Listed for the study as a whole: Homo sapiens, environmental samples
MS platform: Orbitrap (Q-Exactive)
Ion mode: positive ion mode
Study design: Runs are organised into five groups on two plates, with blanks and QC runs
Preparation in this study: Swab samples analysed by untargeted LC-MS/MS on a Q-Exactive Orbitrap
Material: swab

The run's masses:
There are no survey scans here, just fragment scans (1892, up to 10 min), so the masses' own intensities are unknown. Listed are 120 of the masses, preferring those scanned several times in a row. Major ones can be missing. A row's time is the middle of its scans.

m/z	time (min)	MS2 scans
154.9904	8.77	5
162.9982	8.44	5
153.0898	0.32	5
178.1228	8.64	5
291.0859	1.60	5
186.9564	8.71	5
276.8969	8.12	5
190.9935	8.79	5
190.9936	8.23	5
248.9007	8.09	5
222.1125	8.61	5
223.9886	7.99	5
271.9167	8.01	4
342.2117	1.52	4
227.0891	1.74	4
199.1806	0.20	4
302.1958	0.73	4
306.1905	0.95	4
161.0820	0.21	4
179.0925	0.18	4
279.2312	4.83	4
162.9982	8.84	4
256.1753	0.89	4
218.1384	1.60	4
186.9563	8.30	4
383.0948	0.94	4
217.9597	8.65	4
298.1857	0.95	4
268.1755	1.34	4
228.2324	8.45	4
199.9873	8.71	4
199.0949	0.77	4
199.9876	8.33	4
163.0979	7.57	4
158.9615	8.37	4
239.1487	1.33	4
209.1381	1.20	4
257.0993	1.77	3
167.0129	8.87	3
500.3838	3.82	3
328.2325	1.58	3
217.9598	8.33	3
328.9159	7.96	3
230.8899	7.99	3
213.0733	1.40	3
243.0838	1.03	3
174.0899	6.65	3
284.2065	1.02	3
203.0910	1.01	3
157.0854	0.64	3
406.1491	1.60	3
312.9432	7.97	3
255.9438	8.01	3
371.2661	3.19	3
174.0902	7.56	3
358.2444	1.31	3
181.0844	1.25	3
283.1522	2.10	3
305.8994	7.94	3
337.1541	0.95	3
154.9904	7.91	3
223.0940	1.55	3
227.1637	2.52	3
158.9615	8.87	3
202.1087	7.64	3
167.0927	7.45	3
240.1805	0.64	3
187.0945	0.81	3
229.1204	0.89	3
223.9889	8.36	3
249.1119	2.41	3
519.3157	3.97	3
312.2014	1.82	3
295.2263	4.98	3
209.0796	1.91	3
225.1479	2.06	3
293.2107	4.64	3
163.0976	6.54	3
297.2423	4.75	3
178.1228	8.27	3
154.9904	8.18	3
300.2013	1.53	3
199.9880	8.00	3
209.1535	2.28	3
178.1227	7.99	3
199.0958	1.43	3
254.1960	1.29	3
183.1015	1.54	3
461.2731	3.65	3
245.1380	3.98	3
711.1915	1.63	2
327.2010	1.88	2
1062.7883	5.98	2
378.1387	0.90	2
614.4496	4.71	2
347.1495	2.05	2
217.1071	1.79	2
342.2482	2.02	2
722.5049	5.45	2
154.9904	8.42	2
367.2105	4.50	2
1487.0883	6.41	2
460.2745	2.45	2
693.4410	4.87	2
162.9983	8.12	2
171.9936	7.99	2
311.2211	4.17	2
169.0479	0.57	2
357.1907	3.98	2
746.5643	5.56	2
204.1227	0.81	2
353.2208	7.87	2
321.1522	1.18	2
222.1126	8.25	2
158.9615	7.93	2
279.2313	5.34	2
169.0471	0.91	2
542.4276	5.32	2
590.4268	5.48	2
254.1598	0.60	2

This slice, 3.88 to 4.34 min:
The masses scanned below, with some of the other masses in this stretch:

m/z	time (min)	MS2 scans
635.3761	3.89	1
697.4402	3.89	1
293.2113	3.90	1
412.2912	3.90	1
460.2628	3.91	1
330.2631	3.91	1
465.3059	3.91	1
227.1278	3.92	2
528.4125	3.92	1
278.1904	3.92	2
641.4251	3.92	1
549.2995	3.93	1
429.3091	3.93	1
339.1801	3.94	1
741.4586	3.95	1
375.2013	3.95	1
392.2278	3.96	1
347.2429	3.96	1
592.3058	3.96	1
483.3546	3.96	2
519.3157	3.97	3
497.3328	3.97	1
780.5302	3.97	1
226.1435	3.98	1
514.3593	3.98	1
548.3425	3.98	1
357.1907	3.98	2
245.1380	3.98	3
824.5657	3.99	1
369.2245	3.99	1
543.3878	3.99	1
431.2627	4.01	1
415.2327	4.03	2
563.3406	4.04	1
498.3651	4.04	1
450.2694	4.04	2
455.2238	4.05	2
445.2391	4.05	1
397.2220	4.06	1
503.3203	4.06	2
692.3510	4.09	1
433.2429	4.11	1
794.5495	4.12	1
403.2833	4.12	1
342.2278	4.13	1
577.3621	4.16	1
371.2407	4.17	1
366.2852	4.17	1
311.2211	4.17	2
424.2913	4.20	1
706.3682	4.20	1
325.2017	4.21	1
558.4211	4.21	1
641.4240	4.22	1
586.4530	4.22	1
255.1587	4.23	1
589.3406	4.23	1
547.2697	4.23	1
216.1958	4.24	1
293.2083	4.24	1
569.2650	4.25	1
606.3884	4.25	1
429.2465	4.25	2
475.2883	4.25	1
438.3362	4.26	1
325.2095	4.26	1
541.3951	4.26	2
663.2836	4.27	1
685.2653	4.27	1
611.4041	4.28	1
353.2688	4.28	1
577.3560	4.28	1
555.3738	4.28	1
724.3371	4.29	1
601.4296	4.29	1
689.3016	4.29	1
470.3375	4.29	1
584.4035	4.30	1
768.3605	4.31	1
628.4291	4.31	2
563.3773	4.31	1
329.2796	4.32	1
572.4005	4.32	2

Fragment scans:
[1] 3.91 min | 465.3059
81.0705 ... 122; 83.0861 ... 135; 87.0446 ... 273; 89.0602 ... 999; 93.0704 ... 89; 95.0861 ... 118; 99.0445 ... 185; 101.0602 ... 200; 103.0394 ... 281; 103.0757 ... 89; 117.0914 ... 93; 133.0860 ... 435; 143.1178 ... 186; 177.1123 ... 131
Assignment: Low-mass fragments fit 117.0914 C6H13O2+, 103.0757 C5H11O2+, 103.0394 C4H7O3+, 101.0602 C5H9O2+, 99.0445 C5H7O2+, 95.0861 C7H11+, 93.0704 C7H9+, 89.0602 C4H9O2+, 87.0446 C4H7O2+, 83.0861 C6H11+, 81.0705 C6H9+.

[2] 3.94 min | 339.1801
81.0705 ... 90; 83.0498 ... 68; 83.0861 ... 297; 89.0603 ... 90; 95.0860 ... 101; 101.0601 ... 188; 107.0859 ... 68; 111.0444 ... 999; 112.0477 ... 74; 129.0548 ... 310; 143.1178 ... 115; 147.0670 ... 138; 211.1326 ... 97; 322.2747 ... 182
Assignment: Tentative composition C18H27O6+.
Fragment ions: 81.0705 C6H9+; 83.0498 C5H7O+; 83.0861 C6H11+; 89.0603 C4H9O2+; 95.0860 C7H11+; 101.0601 C5H9O2+; 107.0859 C8H11+; 111.0444 C6H7O2+; 129.0548 C6H9O3+; 211.1326 C12H19O3+

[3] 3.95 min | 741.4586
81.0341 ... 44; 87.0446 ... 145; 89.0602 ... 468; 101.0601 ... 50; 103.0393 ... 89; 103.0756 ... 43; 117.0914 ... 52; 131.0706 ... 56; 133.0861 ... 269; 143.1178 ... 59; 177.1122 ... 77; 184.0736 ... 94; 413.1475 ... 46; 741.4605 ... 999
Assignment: Low-mass fragments fit 131.0706 C6H11O3+, 117.0914 C6H13O2+, 103.0756 C5H11O2+, 103.0393 C4H7O3+, 101.0601 C5H9O2+, 89.0602 C4H9O2+, 87.0446 C4H7O2+, 81.0341 C5H5O+.

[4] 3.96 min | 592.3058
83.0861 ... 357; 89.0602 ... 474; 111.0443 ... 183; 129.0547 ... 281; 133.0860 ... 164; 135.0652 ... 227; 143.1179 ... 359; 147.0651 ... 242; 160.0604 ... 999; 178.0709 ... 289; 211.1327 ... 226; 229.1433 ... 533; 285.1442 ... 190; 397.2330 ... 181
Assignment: Low-mass fragments fit 129.0547 C6H9O3+, 111.0443 C6H7O2+, 89.0602 C4H9O2+, 83.0861 C6H11+.

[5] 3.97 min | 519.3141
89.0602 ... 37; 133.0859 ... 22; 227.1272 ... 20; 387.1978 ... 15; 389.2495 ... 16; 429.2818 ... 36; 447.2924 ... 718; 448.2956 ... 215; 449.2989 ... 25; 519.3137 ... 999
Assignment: Ion C24H48NaO10+, likely [M+Na]+ of C24H48O10; structure open. Class: Carboxylic acids and derivatives.
Ranked candidates for C24H48O10 [M+Na]+: CC(O)COC(C)COC(C)COC(C)COC(C)COC(C)COC(C)COCCC(=O)O: 22%; CC(O)COC(C)COC(C)COC(C)COC(C)COC(C)COC(C)COC(C)C(=O)O (in silico): 4%; CCCCCCCOCCOCCOCCOCCOCCOCCOCCOCCC(=O)O: 3%; CC(CO)OCC(C)OCC(C)OCC(C)OCC(C)OCC(C)OCC(C)OCCC(=O)O (in silico): 3%; other: 68%
Fragment ions: 89.0602 C4H9O2+; 429.2818 C21H42NaO7+; 447.2924 C21H44NaO8+; 519.3137 precursor

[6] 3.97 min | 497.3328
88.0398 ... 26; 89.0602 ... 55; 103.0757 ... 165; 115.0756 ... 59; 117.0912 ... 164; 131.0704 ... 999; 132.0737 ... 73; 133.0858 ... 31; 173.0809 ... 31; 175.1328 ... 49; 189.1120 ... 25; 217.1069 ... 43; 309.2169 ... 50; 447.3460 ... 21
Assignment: Elutes with scan 5, and the two masses fit one molecule, C24H48O10, as [M+Na]+ there and [M+H]+ here. That would make the ion C24H49O10+.
Ranked candidates for C24H48O10 [M+H]+: CC(O)COC(C)COC(C)COC(C)COC(C)COC(C)COC(C)COC(C)C(=O)O (in silico): 6%; CC(O)COC(C)COC(C)COC(C)C(=O)OC(C)COC(C)COC(C)COC(C)CO: 4%; CC(O)COC(C)COC(C)COC(C)COC(C)COC(C)COC(C)COCCC(=O)O: 3%; other: 87%
Fragment ions: 89.0602 C4H9O2+; 103.0757 C5H11O2+; 115.0756 C6H11O2+; 117.0912 C6H13O2+; 131.0704 C6H11O3+; 175.1328 C9H19O3+; 217.1069 C10H17O5+

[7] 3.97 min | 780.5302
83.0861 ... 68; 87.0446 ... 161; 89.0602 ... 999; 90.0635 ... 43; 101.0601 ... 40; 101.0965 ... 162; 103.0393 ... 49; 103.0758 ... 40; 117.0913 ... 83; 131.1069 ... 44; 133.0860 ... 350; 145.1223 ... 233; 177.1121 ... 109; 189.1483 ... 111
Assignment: Low-mass fragments fit 117.0913 C6H13O2+, 101.0965 C6H13O+, 89.0602 C4H9O2+, 87.0446 C4H7O2+, 83.0861 C6H11+.

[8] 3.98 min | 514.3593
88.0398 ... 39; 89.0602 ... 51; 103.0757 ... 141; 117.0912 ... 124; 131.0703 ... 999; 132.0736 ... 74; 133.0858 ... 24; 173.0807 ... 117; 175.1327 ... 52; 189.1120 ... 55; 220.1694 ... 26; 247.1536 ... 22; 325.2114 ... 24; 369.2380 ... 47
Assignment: Comes out with scan 5, and together they fit one molecule, C24H48O10, as [M+Na]+ there and [M+NH4]+ here. So this ion is probably C24H52NO10+.
Fragment ions: 89.0602 C4H9O2+; 103.0757 C5H11O2+; 117.0912 C6H13O2+; 131.0703 C6H11O3+; 173.0807 C8H13O4+; 175.1327 C9H19O3+; 189.1120 C9H17O4+

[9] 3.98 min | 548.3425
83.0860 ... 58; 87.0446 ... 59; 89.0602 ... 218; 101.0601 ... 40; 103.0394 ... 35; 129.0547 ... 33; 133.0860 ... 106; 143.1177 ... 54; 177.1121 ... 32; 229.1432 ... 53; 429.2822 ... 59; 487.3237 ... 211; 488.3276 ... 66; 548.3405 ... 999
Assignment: Low-mass fragments fit 129.0547 C6H9O3+, 103.0394 C4H7O3+, 101.0601 C5H9O2+, 89.0602 C4H9O2+, 87.0446 C4H7O2+, 83.0860 C6H11+.

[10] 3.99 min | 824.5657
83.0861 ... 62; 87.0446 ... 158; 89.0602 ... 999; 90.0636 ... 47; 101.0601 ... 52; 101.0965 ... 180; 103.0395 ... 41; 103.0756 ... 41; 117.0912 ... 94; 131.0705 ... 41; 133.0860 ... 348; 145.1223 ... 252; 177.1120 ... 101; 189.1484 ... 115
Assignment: Low-mass fragments fit 117.0912 C6H13O2+, 101.0965 C6H13O+, 101.0601 C5H9O2+, 89.0602 C4H9O2+, 87.0446 C4H7O2+, 83.0861 C6H11+.

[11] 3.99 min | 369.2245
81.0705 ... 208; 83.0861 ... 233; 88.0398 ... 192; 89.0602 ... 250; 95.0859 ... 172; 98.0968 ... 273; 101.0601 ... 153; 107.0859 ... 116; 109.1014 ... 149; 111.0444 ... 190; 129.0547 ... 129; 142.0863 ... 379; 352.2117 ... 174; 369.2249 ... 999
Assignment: Ion C18H34NaO6+, likely [M+Na]+ of C18H34O6; structure open. Another ion of the same compound would help confirm this.
Fragment ions: 81.0705 C6H9+; 83.0861 C6H11+; 89.0602 C4H9O2+; 95.0859 C7H11+; 101.0601 C5H9O2+; 107.0859 C8H11+; 109.1014 C8H13+; 111.0444 C6H7O2+; 129.0547 C6H9O3+; 369.2249 precursor

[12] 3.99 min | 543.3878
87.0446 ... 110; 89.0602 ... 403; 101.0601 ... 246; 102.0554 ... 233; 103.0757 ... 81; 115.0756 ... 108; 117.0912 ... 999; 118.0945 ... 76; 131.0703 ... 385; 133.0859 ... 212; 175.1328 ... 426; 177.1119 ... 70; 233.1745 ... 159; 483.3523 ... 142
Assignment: Low-mass fragments fit 117.0912 C6H13O2+, 115.0756 C6H11O2+, 103.0757 C5H11O2+, 102.0554 C4H8NO2+, 101.0601 C5H9O2+, 89.0602 C4H9O2+, 87.0446 C4H7O2+.

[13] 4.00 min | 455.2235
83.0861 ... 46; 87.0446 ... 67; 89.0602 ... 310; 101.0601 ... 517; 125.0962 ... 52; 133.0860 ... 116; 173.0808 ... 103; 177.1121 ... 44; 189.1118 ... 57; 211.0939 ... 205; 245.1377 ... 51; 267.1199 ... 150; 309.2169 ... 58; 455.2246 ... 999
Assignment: Low-mass fragments fit 125.0962 C8H13O+, 101.0601 C5H9O2+, 89.0602 C4H9O2+, 87.0446 C4H7O2+, 83.0861 C6H11+.

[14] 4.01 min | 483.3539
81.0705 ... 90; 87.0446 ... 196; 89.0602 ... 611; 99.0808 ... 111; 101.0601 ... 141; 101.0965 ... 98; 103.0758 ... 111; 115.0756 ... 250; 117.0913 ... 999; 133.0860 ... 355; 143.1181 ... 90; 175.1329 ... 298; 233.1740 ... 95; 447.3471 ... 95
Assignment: [M+H]+ of C24H50O9; best candidate, uncertain: PPG (8), CC(O)COC(C)COC(C)COC(C)COC(C)COC(C)COC(C)COC(C)CO. Class: Organooxygen compounds.
Ranked candidates for C24H50O9 [M+H]+: PPG (8), CC(O)COC(C)COC(C)COC(C)COC(C)COC(C)COC(C)COC(C)CO: 59%; OCCCOCCCOCCCOCCCOCCCOCCCOCCCOCCCO: 3%; CC(O)COC(C)COC(C)COC(C)COCC(C)OCC(C)OCC(C)OCC(C)O: 3%; other: 35%
Fragment ions: 81.0705 C6H9+; 87.0446 C4H7O2+; 89.0602 C4H9O2+; 99.0808 C6H11O+; 101.0601 C5H9O2+; 101.0965 C6H13O+; 103.0758 C5H11O2+; 115.0756 C6H11O2+; 117.0913 C6H13O2+; 175.1329 C9H19O3+; 233.1740 C12H25O4+

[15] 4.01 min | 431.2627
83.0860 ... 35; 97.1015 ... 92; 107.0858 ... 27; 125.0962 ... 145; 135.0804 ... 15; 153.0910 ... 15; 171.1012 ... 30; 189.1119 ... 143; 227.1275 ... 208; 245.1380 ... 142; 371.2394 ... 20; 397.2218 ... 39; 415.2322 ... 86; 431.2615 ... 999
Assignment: Tentative formulas, best first: C22H39O8+, score 0.49. Low-mass fragments fit 125.0962 C8H13O+, 107.0858 C8H11+, 97.1015 C7H13+, 83.0860 C6H11+.

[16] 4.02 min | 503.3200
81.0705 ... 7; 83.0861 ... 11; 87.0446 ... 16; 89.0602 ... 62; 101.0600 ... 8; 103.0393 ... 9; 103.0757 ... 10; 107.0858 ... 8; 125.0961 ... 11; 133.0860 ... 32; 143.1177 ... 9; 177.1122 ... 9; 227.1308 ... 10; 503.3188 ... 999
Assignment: Tentative composition C24H48NaO9+. Another ion of the same compound would help confirm this.
Fragment ions: 81.0705 C6H9+; 83.0861 C6H11+; 87.0446 C4H7O2+; 89.0602 C4H9O2+; 101.0600 C5H9O2+; 103.0393 C4H7O3+; 103.0757 C5H11O2+; 107.0858 C8H11+; 125.0961 C8H13O+; 503.3188 precursor

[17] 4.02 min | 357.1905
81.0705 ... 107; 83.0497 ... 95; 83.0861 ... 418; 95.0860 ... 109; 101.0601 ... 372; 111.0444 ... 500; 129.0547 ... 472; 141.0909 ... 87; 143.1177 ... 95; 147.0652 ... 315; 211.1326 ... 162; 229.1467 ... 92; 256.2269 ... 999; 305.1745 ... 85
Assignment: The ion is C18H29O7+. This scan alone may not settle the call.
Fragment ions: 81.0705 C6H9+; 83.0497 C5H7O+; 83.0861 C6H11+; 95.0860 C7H11+; 101.0601 C5H9O2+; 111.0444 C6H7O2+; 129.0547 C6H9O3+; 141.0909 C8H13O2+; 147.0652 C6H11O4+; 211.1326 C12H19O3+

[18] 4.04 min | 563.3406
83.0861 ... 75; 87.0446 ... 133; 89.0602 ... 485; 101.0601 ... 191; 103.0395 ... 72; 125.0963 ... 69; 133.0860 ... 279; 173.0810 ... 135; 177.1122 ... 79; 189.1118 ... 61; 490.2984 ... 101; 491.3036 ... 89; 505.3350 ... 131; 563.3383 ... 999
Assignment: Tentative composition C26H52NaO11+. Another ion of the same compound would help confirm this.
Fragment ions: 83.0861 C6H11+; 87.0446 C4H7O2+; 89.0602 C4H9O2+; 101.0601 C5H9O2+; 103.0395 C4H7O3+; 125.0963 C8H13O+; 173.0810 C8H13O4+; 189.1118 C9H17O4+; 505.3350 C24H50NaO9+; 563.3383 precursor

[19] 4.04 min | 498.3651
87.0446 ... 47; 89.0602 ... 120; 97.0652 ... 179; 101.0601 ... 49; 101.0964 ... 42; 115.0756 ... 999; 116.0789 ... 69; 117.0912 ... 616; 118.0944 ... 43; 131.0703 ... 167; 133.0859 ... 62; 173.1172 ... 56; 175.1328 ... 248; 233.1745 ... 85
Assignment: Ion C24H52NO9+, likely [M+NH4]+ of C24H48O9; structure open.
Fragment ions: 87.0446 C4H7O2+; 89.0602 C4H9O2+; 97.0652 C6H9O+; 101.0601 C5H9O2+; 101.0964 C6H13O+; 115.0756 C6H11O2+; 117.0912 C6H13O2+; 131.0703 C6H11O3+; 173.1172 C9H17O3+; 175.1328 C9H19O3+; 233.1745 C12H25O4+

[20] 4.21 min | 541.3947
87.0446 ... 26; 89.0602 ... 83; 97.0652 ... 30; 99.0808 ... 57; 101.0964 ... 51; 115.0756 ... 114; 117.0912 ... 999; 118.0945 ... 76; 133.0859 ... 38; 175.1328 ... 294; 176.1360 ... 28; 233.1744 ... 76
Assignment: [M+H]+ of C27H56O10; best candidate, uncertain: PPG (9), CC(O)COC(C)COC(C)COC(C)COC(C)COC(C)COC(C)COC(C)COC(C)CO. Class: Organooxygen compounds.
Ranked candidates for C27H56O10 [M+H]+: PPG (9), CC(O)COC(C)COC(C)COC(C)COC(C)COC(C)COC(C)COC(C)COC(C)CO: 67%; other: 33%
Fragment ions: 89.0602 C4H9O2+; 99.0808 C6H11O+; 101.0964 C6H13O+; 115.0756 C6H11O2+; 117.0912 C6H13O2+; 175.1328 C9H19O3+; 233.1744 C12H25O4+

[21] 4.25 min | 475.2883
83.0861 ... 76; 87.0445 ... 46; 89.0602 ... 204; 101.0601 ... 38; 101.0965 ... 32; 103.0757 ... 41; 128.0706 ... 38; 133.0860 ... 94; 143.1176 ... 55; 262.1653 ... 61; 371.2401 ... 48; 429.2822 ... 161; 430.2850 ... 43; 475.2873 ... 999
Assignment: Tentative composition C28H43O4S+. This scan alone may not settle the call.
Ranked candidates for C28H42O4S [M+H]+: CSC(=O)CCC1(C)C(C)CCC2(C)C3CCC4(C)CCC(C)(C(=O)O)CC4C3=CC(=O)C12: 10%; other: 90%
Fragment ions: 83.0861 C6H11+; 87.0445 C4H7O2+; 101.0601 C5H9O2+; 101.0965 C6H13O+; 103.0757 C5H11O2+; 371.2401 C24H35OS+; 429.2822 C27H41O2S+; 475.2873 precursor

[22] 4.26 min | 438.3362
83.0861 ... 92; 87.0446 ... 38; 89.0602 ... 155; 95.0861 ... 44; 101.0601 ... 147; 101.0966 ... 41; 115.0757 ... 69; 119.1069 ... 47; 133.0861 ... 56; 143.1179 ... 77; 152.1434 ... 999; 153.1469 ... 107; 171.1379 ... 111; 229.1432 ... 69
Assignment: Tentative formulas, best first: C29H44NO2+, score 0.73. If C29H44NO2+: fragments: 171.1379 C10H19O2+, 152.1434 C10H18N+, 119.1069 C6H15O2+, 115.0757 C6H11O2+, 101.0966 C6H13O+, 101.0601 C5H9O2+, 95.0861 C7H11+, 83.0861 C6H11+.

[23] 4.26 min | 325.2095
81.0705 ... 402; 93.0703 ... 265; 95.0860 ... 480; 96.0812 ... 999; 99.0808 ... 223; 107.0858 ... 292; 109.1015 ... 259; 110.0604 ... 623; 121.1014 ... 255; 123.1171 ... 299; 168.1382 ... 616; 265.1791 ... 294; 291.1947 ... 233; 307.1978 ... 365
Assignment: Tentative formulas, best first: C15H30N2NaO4+, score 0.08. Low-mass fragments fit 123.1171 C9H15+, 121.1014 C9H13+, 110.0604 C6H8NO+, 109.1015 C8H13+, 107.0858 C8H11+, 99.0808 C6H11O+, 96.0812 C6H10N+, 95.0860 C7H11+, 93.0703 C7H9+, 81.0705 C6H9+.

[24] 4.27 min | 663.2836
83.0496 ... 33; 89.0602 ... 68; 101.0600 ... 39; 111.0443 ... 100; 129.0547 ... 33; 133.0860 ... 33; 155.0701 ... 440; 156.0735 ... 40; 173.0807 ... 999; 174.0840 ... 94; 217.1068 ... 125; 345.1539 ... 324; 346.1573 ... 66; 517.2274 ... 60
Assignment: Tentative composition C30H47O16+. Another ion of the same compound would help confirm this.
Fragment ions: 89.0602 C4H9O2+; 111.0443 C6H7O2+; 155.0701 C8H11O3+; 173.0807 C8H13O4+; 217.1068 C10H17O5+; 345.1539 C16H25O8+; 517.2274 C24H37O12+

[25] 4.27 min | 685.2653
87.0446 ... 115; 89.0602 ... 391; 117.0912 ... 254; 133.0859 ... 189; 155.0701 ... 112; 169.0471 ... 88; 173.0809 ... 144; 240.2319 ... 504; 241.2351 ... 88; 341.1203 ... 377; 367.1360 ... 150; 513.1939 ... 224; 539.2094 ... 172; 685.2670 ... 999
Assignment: Ion C30H46NaO16+, likely [M+Na]+ of C30H46O16; structure open. Class: Carboxylic acids and derivatives. Another ion of the same compound would help confirm this.
Fragment ions: 87.0446 C4H7O2+; 89.0602 C4H9O2+; 117.0912 C6H13O2+; 155.0701 C8H11O3+; 169.0471 C6H10NaO4+; 173.0809 C8H13O4+; 341.1203 C14H22NaO8+; 367.1360 C16H24NaO8+; 513.1939 C22H34NaO12+; 539.2094 C24H36NaO12+; 685.2670 precursor

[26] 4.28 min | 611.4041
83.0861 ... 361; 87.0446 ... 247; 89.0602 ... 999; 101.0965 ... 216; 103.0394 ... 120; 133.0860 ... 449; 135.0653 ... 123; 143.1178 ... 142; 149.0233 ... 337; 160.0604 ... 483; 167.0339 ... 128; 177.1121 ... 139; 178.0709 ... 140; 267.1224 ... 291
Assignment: Low-mass fragments fit 103.0394 C4H7O3+, 101.0965 C6H13O+, 89.0602 C4H9O2+, 87.0446 C4H7O2+, 83.0861 C6H11+.

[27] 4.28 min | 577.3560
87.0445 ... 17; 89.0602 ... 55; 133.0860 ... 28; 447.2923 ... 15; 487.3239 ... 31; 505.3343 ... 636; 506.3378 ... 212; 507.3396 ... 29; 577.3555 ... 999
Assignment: Ion C27H54NaO11+, likely [M+Na]+ of C27H54O11; structure open. Another ion of the same compound would help confirm this.
Fragment ions: 89.0602 C4H9O2+; 487.3239 C24H48NaO8+; 505.3343 C24H50NaO9+; 577.3555 precursor

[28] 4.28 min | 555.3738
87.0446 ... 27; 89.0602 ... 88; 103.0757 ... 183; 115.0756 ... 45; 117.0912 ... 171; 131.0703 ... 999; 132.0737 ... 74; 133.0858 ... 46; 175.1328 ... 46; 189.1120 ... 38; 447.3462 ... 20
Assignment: Appears at about the same time as scan 27, and together they fit one molecule, C27H54O11, as [M+Na]+ there and [M+H]+ here. That would make the ion C27H55O11+.
Fragment ions: 89.0602 C4H9O2+; 103.0757 C5H11O2+; 115.0756 C6H11O2+; 117.0912 C6H13O2+; 131.0703 C6H11O3+; 175.1328 C9H19O3+

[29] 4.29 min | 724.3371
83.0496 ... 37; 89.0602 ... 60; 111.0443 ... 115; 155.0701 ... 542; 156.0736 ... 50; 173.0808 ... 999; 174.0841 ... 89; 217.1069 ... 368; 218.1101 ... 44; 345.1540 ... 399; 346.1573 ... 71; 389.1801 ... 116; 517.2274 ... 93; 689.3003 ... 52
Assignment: Ion C32H54NO17+, likely [M+NH4]+ of C32H50O17; structure open. Class: Carboxylic acids and derivatives.
Fragment ions: 89.0602 C4H9O2+; 111.0443 C6H7O2+; 155.0701 C8H11O3+; 173.0808 C8H13O4+; 217.1069 C10H17O5+; 345.1540 C16H25O8+; 389.1801 C18H29O9+; 517.2274 C24H37O12+; 689.3003 C32H49O16+

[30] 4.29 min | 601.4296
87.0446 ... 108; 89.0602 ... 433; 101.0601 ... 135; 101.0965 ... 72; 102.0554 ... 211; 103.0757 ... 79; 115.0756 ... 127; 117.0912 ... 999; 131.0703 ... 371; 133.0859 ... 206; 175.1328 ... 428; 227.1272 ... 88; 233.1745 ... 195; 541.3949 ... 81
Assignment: Low-mass fragments fit 131.0703 C6H11O3+, 117.0912 C6H13O2+, 115.0756 C6H11O2+, 103.0757 C5H11O2+, 102.0554 C4H8NO2+, 101.0965 C6H13O+, 101.0601 C5H9O2+, 89.0602 C4H9O2+, 87.0446 C4H7O2+.

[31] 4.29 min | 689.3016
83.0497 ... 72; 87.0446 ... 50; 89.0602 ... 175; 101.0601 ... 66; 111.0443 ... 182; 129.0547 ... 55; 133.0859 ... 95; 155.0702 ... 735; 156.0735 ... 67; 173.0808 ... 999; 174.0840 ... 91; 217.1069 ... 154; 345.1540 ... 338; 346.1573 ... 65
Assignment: Comes out with scan 29, and together they fit one molecule, C32H50O17, as [M+NH4]+ there and [M+H-H2O]+ here. That would make the ion C32H49O16+.
Fragment ions: 83.0497 C5H7O+; 87.0446 C4H7O2+; 89.0602 C4H9O2+; 101.0601 C5H9O2+; 111.0443 C6H7O2+; 129.0547 C6H9O3+; 155.0702 C8H11O3+; 173.0808 C8H13O4+; 217.1069 C10H17O5+; 345.1540 C16H25O8+

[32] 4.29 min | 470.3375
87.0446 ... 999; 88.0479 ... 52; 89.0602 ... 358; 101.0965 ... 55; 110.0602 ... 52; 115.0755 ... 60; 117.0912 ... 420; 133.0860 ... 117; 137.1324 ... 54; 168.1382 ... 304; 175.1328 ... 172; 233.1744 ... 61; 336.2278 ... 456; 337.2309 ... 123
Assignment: Low-mass fragments fit 137.1324 C10H17+, 117.0912 C6H13O2+, 115.0755 C6H11O2+, 110.0602 C6H8NO+, 101.0965 C6H13O+, 89.0602 C4H9O2+, 87.0446 C4H7O2+.

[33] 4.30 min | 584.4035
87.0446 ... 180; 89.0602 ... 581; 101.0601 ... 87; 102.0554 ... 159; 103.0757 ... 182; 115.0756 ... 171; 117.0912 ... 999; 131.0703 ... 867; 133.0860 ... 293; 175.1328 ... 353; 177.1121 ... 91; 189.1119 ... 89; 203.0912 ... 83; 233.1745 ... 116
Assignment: Tentative composition C28H58NO11+. This spectrum alone may not be enough to confirm it.
Fragment ions: 87.0446 C4H7O2+; 89.0602 C4H9O2+; 101.0601 C5H9O2+; 103.0757 C5H11O2+; 115.0756 C6H11O2+; 117.0912 C6H13O2+; 131.0703 C6H11O3+; 175.1328 C9H19O3+; 189.1119 C9H17O4+; 203.0912 C9H15O5+; 233.1745 C12H25O4+

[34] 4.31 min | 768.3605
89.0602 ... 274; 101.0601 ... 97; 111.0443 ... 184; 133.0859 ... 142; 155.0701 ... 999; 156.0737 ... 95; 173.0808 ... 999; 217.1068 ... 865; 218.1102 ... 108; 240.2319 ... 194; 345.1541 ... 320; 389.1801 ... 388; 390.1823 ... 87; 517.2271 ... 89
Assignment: Low-mass fragments fit 111.0443 C6H7O2+, 101.0601 C5H9O2+, 89.0602 C4H9O2+.

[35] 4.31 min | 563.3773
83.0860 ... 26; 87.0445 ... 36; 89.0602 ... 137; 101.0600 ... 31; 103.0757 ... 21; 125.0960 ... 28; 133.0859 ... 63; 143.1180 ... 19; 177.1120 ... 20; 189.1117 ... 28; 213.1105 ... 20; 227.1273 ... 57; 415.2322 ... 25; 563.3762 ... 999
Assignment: Elutes with scan 20, and together they fit one molecule, C27H56O10, as [M+H]+ there and [M+Na]+ here. The ion is then C27H56NaO10+.
Fragment ions: 83.0860 C6H11+; 87.0445 C4H7O2+; 89.0602 C4H9O2+; 101.0600 C5H9O2+; 103.0757 C5H11O2+; 125.0960 C8H13O+; 189.1117 C9H17O4+; 213.1105 C9H18NaO4+; 227.1273 C12H19O4+; 563.3762 precursor

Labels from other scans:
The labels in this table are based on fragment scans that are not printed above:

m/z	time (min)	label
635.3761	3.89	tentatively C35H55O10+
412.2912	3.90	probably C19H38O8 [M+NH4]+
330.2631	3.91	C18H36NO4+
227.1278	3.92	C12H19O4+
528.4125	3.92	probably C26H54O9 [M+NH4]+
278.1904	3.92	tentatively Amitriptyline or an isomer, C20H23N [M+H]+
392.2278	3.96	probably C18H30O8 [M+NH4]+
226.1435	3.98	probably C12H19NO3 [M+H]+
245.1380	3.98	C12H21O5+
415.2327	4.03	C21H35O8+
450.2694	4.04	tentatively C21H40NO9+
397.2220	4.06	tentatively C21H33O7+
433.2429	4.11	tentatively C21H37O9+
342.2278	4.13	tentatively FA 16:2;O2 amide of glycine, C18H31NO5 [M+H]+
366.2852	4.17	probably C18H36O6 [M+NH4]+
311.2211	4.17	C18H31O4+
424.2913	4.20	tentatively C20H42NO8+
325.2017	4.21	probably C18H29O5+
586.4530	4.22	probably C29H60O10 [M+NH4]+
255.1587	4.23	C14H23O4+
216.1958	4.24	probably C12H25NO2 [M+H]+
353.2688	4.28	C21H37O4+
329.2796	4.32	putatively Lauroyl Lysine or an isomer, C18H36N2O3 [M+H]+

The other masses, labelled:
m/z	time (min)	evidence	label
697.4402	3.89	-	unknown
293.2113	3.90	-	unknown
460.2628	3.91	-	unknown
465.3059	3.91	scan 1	unknown
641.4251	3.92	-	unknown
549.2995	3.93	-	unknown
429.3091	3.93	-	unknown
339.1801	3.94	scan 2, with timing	probably [M+H-2H2O]+ of the molecule that gives 392.2278 (C18H30O8)
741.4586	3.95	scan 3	unknown
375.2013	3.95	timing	probably [M+H]+ of the molecule that gives 392.2278 (C18H30O8)
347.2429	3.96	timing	probably [M+H]+ of the molecule that gives 369.2245 (C18H34O6)
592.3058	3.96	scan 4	unknown
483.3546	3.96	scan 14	tentatively PPG (8), C24H50O9 [M+H]+, usually a lab contaminant
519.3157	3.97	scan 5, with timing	probably [M+Na]+ of the molecule that gives 514.3593 (C24H48O10)
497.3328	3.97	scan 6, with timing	probably [M+H]+ of the molecule that gives 514.3593 (C24H48O10)
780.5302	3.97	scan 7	unknown
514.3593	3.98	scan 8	probably C24H48O10 [M+NH4]+
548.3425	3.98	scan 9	unknown
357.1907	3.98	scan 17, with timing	probably [M+H-H2O]+ of the molecule that gives 392.2278 (C18H30O8)
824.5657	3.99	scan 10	unknown
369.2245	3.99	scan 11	probably C18H34O6 [M+Na]+
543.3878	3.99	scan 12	unknown
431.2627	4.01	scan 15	unknown
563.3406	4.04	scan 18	tentatively C26H52NaO11+
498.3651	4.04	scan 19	probably C24H48O9 [M+NH4]+
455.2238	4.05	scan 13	unknown
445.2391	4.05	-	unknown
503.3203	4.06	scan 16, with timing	probably [M+Na]+ of the molecule that gives 498.3651 (C24H48O9)
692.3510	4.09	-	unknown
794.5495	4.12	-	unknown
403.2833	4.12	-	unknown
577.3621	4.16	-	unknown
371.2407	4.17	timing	probably [M+Na]+ of the molecule that gives 366.2852 (C18H36O6)
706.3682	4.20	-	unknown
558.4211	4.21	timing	probably [M+NH4]+ of the molecule that gives 541.3951 (tentatively PPG (9)), usually a lab contaminant
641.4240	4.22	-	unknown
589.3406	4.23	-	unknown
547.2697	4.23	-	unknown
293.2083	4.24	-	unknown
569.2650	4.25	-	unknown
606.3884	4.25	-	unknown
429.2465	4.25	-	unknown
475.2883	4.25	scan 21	tentatively C28H43O4S+
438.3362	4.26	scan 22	unknown
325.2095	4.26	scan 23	unknown
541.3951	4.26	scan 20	tentatively PPG (9), C27H56O10 [M+H]+, usually a lab contaminant
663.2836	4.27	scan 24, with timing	probably [M+H]+ of the molecule that gives 685.2653 (C30H46O16)
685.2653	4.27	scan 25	probably C30H46O16 [M+Na]+
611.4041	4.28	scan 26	unknown
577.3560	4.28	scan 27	probably C27H54O11 [M+Na]+
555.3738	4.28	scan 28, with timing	probably [M+H]+ of the molecule that gives 577.3560 (C27H54O11)
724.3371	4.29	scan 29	probably C32H50O17 [M+NH4]+
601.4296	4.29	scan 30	unknown
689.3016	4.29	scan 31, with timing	probably [M+H-H2O]+ of the molecule that gives 724.3371 (C32H50O17)
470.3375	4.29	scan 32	unknown
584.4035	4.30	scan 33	tentatively C28H58NO11+
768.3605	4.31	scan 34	unknown
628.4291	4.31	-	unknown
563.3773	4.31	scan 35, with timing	probably [M+Na]+ of the molecule that gives 541.3951 (tentatively PPG (9)), usually a lab contaminant
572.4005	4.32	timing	probably [M+NH4]+ of the molecule that gives 577.3560 (C27H54O11)

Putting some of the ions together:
- At 3.96 min, 4 masses probably come from one molecule, C18H30O8: 392.2278 [M+NH4]+, 375.2013 [M+H]+, 357.1907 [M+H-H2O]+ and 339.1801 [M+H-2H2O]+.
- At 3.98 min, 3 masses probably come from one molecule, C24H48O10: 514.3593 [M+NH4]+, 497.3328 [M+H]+ and 519.3157 [M+Na]+.
- At 3.99 min, 2 masses probably come from one molecule, C18H34O6: 369.2245 [M+Na]+ and 347.2429 [M+H]+.
- At 4.04 min, 2 masses probably come from one molecule, C24H48O9: 498.3651 [M+NH4]+ and 503.3203 [M+Na]+.
- At 4.17 min, 2 masses probably come from one molecule, C18H36O6: 366.2852 [M+NH4]+ and 371.2407 [M+Na]+.
- At 4.26 min, 3 masses probably come from one molecule, tentatively PPG (9) (C27H56O10), usually a lab contaminant: 541.3951 [M+H]+, 563.3773 [M+Na]+ and 558.4211 [M+NH4]+.
- At 4.27 min, 2 masses probably come from one molecule, C30H46O16: 685.2653 [M+Na]+ and 663.2836 [M+H]+.
- At 4.28 min, 3 masses probably come from one molecule, C27H54O11: 577.3560 [M+Na]+, 555.3738 [M+H]+ and 572.4005 [M+NH4]+.
- At 4.29 min, 2 masses probably come from one molecule, C32H50O17: 724.3371 [M+NH4]+ and 689.3016 [M+H-H2O]+.